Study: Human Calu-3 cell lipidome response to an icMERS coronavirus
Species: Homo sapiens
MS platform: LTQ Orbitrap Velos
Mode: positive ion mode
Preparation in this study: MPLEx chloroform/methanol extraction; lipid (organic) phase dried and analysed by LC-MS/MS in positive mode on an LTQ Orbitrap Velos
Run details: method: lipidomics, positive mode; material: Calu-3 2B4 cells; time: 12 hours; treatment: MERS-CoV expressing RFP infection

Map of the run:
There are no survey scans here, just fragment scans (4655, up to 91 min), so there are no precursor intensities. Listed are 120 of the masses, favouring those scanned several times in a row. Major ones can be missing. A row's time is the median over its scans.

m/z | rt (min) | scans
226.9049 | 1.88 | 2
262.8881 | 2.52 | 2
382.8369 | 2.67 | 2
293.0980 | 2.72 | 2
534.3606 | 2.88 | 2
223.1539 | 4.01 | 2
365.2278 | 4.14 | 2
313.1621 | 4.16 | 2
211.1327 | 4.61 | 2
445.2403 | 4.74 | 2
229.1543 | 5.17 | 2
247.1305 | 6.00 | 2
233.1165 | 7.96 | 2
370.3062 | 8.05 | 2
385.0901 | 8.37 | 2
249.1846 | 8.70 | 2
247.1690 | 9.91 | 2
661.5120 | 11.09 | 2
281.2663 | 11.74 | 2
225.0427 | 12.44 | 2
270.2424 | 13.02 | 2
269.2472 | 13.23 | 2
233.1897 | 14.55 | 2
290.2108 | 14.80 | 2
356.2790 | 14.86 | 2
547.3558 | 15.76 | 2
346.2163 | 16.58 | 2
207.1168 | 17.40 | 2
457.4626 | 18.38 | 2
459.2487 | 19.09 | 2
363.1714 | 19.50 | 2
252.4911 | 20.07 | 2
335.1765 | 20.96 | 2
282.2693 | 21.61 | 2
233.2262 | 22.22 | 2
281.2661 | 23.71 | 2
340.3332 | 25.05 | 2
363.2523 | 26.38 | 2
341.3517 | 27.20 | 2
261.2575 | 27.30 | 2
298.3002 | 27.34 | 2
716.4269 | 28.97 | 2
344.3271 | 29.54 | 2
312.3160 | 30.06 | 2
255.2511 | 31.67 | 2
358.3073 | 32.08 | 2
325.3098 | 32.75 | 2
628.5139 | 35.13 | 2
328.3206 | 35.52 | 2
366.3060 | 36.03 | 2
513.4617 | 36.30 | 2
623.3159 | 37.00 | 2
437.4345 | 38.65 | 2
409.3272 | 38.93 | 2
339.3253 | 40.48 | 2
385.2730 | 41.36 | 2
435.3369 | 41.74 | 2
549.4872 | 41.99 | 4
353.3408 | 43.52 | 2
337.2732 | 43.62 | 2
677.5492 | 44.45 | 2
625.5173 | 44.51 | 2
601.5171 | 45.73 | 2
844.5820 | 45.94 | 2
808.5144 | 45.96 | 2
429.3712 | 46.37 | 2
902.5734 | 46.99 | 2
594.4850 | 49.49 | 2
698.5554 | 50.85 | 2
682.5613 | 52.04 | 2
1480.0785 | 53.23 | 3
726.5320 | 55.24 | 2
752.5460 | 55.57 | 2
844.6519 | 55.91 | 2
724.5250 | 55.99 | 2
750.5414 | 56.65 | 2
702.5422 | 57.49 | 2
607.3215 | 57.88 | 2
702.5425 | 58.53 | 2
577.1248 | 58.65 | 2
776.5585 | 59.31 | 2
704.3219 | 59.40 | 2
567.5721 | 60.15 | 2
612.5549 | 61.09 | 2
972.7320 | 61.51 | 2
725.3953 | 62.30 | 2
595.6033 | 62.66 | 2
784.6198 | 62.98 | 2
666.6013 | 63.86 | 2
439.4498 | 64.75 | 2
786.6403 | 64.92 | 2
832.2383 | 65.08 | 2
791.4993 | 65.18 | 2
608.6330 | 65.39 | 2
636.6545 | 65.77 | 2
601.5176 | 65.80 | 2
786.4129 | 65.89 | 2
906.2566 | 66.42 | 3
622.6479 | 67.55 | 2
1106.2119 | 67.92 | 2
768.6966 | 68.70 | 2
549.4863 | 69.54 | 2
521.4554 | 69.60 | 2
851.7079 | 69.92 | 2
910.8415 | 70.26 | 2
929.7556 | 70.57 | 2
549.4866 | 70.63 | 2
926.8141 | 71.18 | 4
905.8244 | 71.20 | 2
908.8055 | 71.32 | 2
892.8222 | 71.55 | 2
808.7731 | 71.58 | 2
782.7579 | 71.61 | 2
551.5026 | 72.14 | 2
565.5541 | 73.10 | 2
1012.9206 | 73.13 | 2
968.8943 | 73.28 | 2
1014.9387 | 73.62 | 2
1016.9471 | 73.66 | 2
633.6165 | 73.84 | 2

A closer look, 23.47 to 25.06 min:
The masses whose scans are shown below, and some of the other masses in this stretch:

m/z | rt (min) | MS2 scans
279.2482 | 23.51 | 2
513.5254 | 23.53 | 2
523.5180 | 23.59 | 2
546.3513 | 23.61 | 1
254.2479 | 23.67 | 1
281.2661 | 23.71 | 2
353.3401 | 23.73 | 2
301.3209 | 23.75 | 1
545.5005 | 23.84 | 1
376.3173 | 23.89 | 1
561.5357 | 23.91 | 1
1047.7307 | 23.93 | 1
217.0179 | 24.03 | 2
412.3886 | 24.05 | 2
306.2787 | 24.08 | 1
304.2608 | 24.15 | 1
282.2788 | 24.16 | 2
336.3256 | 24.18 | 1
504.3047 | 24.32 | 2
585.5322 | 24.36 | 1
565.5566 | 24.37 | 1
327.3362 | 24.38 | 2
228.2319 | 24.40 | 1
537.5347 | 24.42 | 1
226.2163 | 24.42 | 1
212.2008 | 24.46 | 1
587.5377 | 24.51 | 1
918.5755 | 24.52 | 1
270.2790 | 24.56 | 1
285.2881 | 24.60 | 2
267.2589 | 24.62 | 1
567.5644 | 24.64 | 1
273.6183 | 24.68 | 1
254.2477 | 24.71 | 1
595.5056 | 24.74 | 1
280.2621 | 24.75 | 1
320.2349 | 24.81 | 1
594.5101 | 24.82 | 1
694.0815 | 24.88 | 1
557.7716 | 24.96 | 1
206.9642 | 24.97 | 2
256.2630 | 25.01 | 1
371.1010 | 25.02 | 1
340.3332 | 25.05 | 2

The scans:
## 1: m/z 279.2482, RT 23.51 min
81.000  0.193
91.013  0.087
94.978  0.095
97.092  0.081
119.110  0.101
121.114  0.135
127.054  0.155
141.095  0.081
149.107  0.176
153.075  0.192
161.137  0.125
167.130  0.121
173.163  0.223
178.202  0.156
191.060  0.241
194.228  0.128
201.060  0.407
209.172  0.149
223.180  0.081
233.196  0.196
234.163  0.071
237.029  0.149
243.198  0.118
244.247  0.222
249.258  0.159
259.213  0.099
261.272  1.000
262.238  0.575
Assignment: Not annotated.

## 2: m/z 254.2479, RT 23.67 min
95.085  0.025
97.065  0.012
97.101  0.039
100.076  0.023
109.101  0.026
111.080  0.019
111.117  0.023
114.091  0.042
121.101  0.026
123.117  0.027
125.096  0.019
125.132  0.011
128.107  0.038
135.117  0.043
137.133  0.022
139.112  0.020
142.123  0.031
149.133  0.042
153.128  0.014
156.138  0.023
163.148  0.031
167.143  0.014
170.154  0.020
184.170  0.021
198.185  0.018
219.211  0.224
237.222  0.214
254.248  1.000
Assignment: Ion C16H32NO+, likely [M+H]+ of C16H31NO; structure open. Confidence 0.91. Likely class: Fatty Acyls.
Fragment ions:
- 95.085 C7H11+
- 97.065 C6H9O+
- 97.101 C7H13+
- 100.076 C5H10NO+
- 109.101 C8H13+
- 111.080 C7H11O+
- 111.117 C8H15+
- 114.091 C6H12NO+
- 121.101 C9H13+
- 123.117 C9H15+
- 125.096 C8H13O+
- 125.132 C9H17+
- 128.107 C7H14NO+
- 135.117 C10H15+
- 137.133 C10H17+
- 139.112 C9H15O+
- 142.123 C8H16NO+
- 153.128 C10H17O+
- 156.138 C9H18NO+
- 167.143 C11H19O+
- 170.154 C10H20NO+
- 184.170 C11H22NO+
- 198.185 C12H24NO+
- 219.211 C16H27+
- 237.222 C16H29O+
- 254.248 precursor

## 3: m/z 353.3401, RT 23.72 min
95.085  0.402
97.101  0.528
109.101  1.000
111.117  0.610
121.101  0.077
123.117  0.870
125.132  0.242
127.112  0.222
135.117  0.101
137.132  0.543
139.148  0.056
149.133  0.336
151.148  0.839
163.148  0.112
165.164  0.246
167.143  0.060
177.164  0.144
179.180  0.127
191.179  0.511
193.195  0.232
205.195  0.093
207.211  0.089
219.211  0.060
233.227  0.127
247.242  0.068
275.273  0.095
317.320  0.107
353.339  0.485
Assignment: Ion C23H45O2+, likely [M+H]+ of C23H44O2; structure open. Confidence 0.93.
Fragment ions:
- 95.085 C7H11+
- 97.101 C7H13+
- 109.101 C8H13+
- 111.117 C8H15+
- 121.101 C9H13+
- 123.117 C9H15+
- 125.132 C9H17+
- 127.112 C8H15O+
- 135.117 C10H15+
- 137.132 C10H17+
- 139.148 C10H19+
- 149.133 C11H17+
- 151.148 C11H19+
- 163.148 C12H19+
- 165.164 C12H21+
- 167.143 C11H19O+
- 177.164 C13H21+
- 179.180 C13H23+
- 191.179 C14H23+
- 193.195 C14H25+
- 207.211 C15H27+
- 275.273 C20H35+
- 317.320 C23H41+
- 353.339 precursor

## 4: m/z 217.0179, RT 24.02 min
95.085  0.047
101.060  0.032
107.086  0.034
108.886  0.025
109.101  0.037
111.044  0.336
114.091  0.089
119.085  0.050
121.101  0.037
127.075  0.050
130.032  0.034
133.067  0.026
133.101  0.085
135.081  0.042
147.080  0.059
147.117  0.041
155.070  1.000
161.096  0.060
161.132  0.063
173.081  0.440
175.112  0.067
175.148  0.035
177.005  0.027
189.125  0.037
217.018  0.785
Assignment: Small ions: 111.044 C6H7O2+.

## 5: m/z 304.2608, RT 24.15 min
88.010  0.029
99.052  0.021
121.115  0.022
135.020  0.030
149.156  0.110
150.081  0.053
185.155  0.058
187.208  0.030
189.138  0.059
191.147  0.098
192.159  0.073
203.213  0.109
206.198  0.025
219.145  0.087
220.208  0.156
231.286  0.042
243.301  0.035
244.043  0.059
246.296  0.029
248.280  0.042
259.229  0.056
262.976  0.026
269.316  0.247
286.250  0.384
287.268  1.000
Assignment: Best ion formula, uncertain: C18H35NNaO+. Another ion of the same compound would help confirm this. Some main peaks are unassigned, so the spectrum may be mixed.

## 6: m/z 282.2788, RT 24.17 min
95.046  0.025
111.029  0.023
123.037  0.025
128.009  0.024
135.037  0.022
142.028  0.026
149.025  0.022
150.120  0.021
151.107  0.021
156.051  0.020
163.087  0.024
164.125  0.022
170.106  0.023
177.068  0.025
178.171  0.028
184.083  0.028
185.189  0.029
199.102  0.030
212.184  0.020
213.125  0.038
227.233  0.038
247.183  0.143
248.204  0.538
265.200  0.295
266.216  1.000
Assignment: Best ion formula, uncertain: C18H36NO+. Some main peaks are unassigned, so the spectrum may be mixed.

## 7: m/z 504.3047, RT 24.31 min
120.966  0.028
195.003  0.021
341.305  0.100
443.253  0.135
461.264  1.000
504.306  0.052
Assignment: LPE 18:0, C23H48NO7P, [M+Na]+ (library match). Branching and the place of the chain on the backbone are not determined. Class: lysophosphatidylethanolamine.
Fragment ions:
- 195.003 C3H9NaO6P+
- 341.305 C21H41O3+
- 443.253 C21H41NaO6P+
- 461.264 C21H43NaO7P+
- 504.306 precursor

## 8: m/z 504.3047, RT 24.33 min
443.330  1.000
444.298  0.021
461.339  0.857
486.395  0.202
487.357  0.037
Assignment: Ion formula C23H48NNaO7P+; adduct and structure open. A better scan would help confirm this. Some main peaks are unassigned, so the spectrum may be mixed.

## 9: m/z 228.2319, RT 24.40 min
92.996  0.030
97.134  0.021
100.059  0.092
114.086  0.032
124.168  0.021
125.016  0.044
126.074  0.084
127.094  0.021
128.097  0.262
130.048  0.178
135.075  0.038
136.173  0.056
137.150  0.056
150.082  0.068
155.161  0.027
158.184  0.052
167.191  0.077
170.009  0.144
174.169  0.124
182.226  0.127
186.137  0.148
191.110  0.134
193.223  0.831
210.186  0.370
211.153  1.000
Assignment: Best ion formula, uncertain: C14H30NO+. Some main peaks are unassigned, so the spectrum may be mixed.

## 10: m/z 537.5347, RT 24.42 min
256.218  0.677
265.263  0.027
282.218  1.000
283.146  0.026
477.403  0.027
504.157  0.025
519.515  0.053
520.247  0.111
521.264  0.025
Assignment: Best ion formula, uncertain: C34H69N2O2+. A better scan would help confirm this. Some main peaks are unassigned, so the spectrum may be mixed.

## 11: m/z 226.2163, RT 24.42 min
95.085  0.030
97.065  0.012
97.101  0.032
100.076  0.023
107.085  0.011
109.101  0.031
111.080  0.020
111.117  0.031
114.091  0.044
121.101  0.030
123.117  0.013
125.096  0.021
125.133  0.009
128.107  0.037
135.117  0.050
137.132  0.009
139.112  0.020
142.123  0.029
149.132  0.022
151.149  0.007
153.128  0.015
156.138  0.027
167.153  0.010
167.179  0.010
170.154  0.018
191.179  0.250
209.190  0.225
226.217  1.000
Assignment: Ion formula C14H28NO+; adduct and structure open. Confidence 0.92. Likely class: Fatty Acyls.
Fragment ions:
- 95.085 C7H11+
- 97.065 C6H9O+
- 97.101 C7H13+
- 100.076 C5H10NO+
- 107.085 C8H11+
- 109.101 C8H13+
- 111.080 C7H11O+
- 111.117 C8H15+
- 114.091 C6H12NO+
- 121.101 C9H13+
- 123.117 C9H15+
- 125.096 C8H13O+
- 128.107 C7H14NO+
- 139.112 C9H15O+
- 142.123 C8H16NO+
- 149.132 C11H17+
- 153.128 C10H17O+
- 156.138 C9H18NO+
- 170.154 C10H20NO+
- 191.179 C14H23+
- 209.190 C14H25O+
- 226.217 precursor

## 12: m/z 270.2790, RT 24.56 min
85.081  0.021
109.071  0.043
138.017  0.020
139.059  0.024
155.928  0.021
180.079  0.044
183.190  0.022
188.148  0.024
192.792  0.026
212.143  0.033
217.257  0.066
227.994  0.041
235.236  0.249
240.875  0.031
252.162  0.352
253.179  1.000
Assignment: Best ion formula, uncertain: C17H36NO+. A better scan would help confirm this. Some main peaks are unassigned, so the spectrum may be mixed.

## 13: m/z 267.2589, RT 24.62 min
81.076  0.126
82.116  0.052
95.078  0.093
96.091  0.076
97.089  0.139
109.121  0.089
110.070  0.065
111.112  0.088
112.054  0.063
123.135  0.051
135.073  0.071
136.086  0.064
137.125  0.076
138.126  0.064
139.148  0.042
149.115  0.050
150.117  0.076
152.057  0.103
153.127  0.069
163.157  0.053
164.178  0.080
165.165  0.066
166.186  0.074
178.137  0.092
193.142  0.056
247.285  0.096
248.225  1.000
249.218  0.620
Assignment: Unassigned.

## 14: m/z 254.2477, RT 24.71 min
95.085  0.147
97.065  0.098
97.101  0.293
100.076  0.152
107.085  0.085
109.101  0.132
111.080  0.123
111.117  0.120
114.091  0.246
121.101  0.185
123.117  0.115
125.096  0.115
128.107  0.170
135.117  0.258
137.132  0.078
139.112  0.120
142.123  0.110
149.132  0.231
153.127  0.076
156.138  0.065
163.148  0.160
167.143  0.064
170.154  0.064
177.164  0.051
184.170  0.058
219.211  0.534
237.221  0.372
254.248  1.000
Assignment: Ion C16H32NO+, likely [M+H]+ of C16H31NO; structure open. Confidence 0.91. Likely class: Fatty Acyls.
Fragment ions:
- 95.085 C7H11+
- 97.065 C6H9O+
- 97.101 C7H13+
- 100.076 C5H10NO+
- 107.085 C8H11+
- 109.101 C8H13+
- 111.080 C7H11O+
- 111.117 C8H15+
- 114.091 C6H12NO+
- 121.101 C9H13+
- 123.117 C9H15+
- 125.096 C8H13O+
- 128.107 C7H14NO+
- 135.117 C10H15+
- 137.132 C10H17+
- 139.112 C9H15O+
- 142.123 C8H16NO+
- 153.127 C10H17O+
- 156.138 C9H18NO+
- 167.143 C11H19O+
- 170.154 C10H20NO+
- 177.164 C13H21+
- 184.170 C11H22NO+
- 219.211 C16H27+
- 237.221 C16H29O+
- 254.248 precursor

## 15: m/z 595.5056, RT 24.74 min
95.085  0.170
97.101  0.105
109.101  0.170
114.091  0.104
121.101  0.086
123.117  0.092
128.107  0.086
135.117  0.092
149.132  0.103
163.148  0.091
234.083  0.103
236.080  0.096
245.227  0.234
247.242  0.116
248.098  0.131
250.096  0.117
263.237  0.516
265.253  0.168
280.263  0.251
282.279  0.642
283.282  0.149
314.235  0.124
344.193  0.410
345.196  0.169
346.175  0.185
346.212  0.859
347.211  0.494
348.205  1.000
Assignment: Small ions: 163.148 C12H19+, 149.132 C11H17+, 135.117 C10H15+, 128.107 C7H14NO+, 123.117 C9H15+, 121.101 C9H13+, 114.091 C6H12NO+, 109.101 C8H13+, 97.101 C7H13+, 95.085 C7H11+.

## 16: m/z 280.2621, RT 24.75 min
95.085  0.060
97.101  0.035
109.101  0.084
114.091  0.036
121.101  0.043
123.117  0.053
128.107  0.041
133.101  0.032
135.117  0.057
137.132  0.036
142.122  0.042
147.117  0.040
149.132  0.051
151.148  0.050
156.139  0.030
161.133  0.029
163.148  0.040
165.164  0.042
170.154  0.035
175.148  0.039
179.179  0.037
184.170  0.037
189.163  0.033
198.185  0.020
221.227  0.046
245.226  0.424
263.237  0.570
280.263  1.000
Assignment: Ion formula C18H34NO+; adduct and structure open. Confidence 1.00. Likely class: Fatty Acyls.
Fragment ions:
- 95.085 C7H11+
- 97.101 C7H13+
- 109.101 C8H13+
- 114.091 C6H12NO+
- 121.101 C9H13+
- 123.117 C9H15+
- 128.107 C7H14NO+
- 133.101 C10H13+
- 135.117 C10H15+
- 137.132 C10H17+
- 142.122 C8H16NO+
- 147.117 C11H15+
- 149.132 C11H17+
- 151.148 C11H19+
- 156.139 C9H18NO+
- 163.148 C12H19+
- 165.164 C12H21+
- 170.154 C10H20NO+
- 179.179 C13H23+
- 184.170 C11H22NO+
- 221.227 C16H29+
- 245.226 C18H29+
- 263.237 C18H31O+
- 280.263 precursor

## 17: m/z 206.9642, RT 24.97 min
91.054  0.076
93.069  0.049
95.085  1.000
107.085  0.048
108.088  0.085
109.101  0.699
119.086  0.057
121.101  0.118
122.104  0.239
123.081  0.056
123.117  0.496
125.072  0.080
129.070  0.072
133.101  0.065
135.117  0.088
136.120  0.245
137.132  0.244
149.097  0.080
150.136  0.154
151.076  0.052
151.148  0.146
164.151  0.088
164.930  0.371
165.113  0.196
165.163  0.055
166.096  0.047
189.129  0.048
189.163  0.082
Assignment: No annotation.

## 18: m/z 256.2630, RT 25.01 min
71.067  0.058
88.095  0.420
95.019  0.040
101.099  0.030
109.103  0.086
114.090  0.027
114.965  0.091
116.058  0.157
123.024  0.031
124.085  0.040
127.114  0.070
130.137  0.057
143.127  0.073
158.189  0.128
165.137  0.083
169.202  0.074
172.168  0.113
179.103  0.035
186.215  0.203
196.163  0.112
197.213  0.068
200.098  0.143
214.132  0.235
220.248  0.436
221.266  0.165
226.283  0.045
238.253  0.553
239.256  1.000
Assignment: Best ion formula, uncertain: C16H34NO+. Some main peaks are unassigned, so the spectrum may be mixed.

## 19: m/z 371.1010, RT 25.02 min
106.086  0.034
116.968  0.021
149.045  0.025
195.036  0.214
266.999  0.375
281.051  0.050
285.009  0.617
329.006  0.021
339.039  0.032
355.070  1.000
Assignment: Reads as siloxane background ion. Confidence 0.95.

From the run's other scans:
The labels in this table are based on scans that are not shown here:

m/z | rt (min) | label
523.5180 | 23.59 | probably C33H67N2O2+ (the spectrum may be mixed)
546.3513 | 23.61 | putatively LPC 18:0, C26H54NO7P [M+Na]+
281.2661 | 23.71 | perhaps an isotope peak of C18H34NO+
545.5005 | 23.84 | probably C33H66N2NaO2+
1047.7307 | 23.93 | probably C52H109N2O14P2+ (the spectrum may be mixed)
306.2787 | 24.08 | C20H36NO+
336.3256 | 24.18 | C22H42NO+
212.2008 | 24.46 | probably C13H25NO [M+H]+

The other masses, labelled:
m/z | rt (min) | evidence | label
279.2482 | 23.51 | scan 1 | unknown
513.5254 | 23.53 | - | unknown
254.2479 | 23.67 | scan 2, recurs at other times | probably C16H31NO [M+H]+ (perhaps background, or a peak's tail)
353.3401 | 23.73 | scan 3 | probably C23H44O2 [M+H]+
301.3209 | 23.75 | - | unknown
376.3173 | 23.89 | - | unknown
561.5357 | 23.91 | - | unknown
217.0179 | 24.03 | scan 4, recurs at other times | unknown (perhaps background, or a peak's tail)
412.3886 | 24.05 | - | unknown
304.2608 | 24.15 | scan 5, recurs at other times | tentatively C18H35NNaO+ (the spectrum may be mixed) (perhaps background, or a peak's tail)
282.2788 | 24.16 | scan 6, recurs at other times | tentatively C18H36NO+ (the spectrum may be mixed) (perhaps background, or a peak's tail)
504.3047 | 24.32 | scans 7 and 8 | putatively LPE 18:0, C23H48NO7P [M+Na]+
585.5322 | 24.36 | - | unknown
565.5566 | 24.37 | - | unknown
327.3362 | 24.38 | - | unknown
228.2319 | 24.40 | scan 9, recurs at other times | tentatively C14H30NO+ (the spectrum may be mixed) (perhaps background, or a peak's tail)
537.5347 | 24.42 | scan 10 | tentatively C34H69N2O2+ (the spectrum may be mixed)
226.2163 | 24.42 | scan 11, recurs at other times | C14H28NO+ (perhaps background, or a peak's tail)
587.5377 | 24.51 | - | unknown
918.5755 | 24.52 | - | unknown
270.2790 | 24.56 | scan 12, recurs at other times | tentatively C17H36NO+ (the spectrum may be mixed) (perhaps background, or a peak's tail)
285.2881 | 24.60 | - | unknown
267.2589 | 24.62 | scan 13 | unknown
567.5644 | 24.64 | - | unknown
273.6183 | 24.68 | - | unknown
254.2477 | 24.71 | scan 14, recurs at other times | probably C16H31NO [M+H]+ (perhaps background, or a peak's tail)
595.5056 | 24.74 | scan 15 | unknown
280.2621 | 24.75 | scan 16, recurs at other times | C18H34NO+ (perhaps background, or a peak's tail)
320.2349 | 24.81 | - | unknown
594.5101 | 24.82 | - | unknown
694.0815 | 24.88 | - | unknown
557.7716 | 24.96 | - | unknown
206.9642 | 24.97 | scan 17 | unknown
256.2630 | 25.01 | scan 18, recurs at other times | tentatively C16H34NO+ (the spectrum may be mixed) (perhaps background, or a peak's tail)
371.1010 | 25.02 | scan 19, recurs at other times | probably a siloxane background ion (perhaps background, or a peak's tail)
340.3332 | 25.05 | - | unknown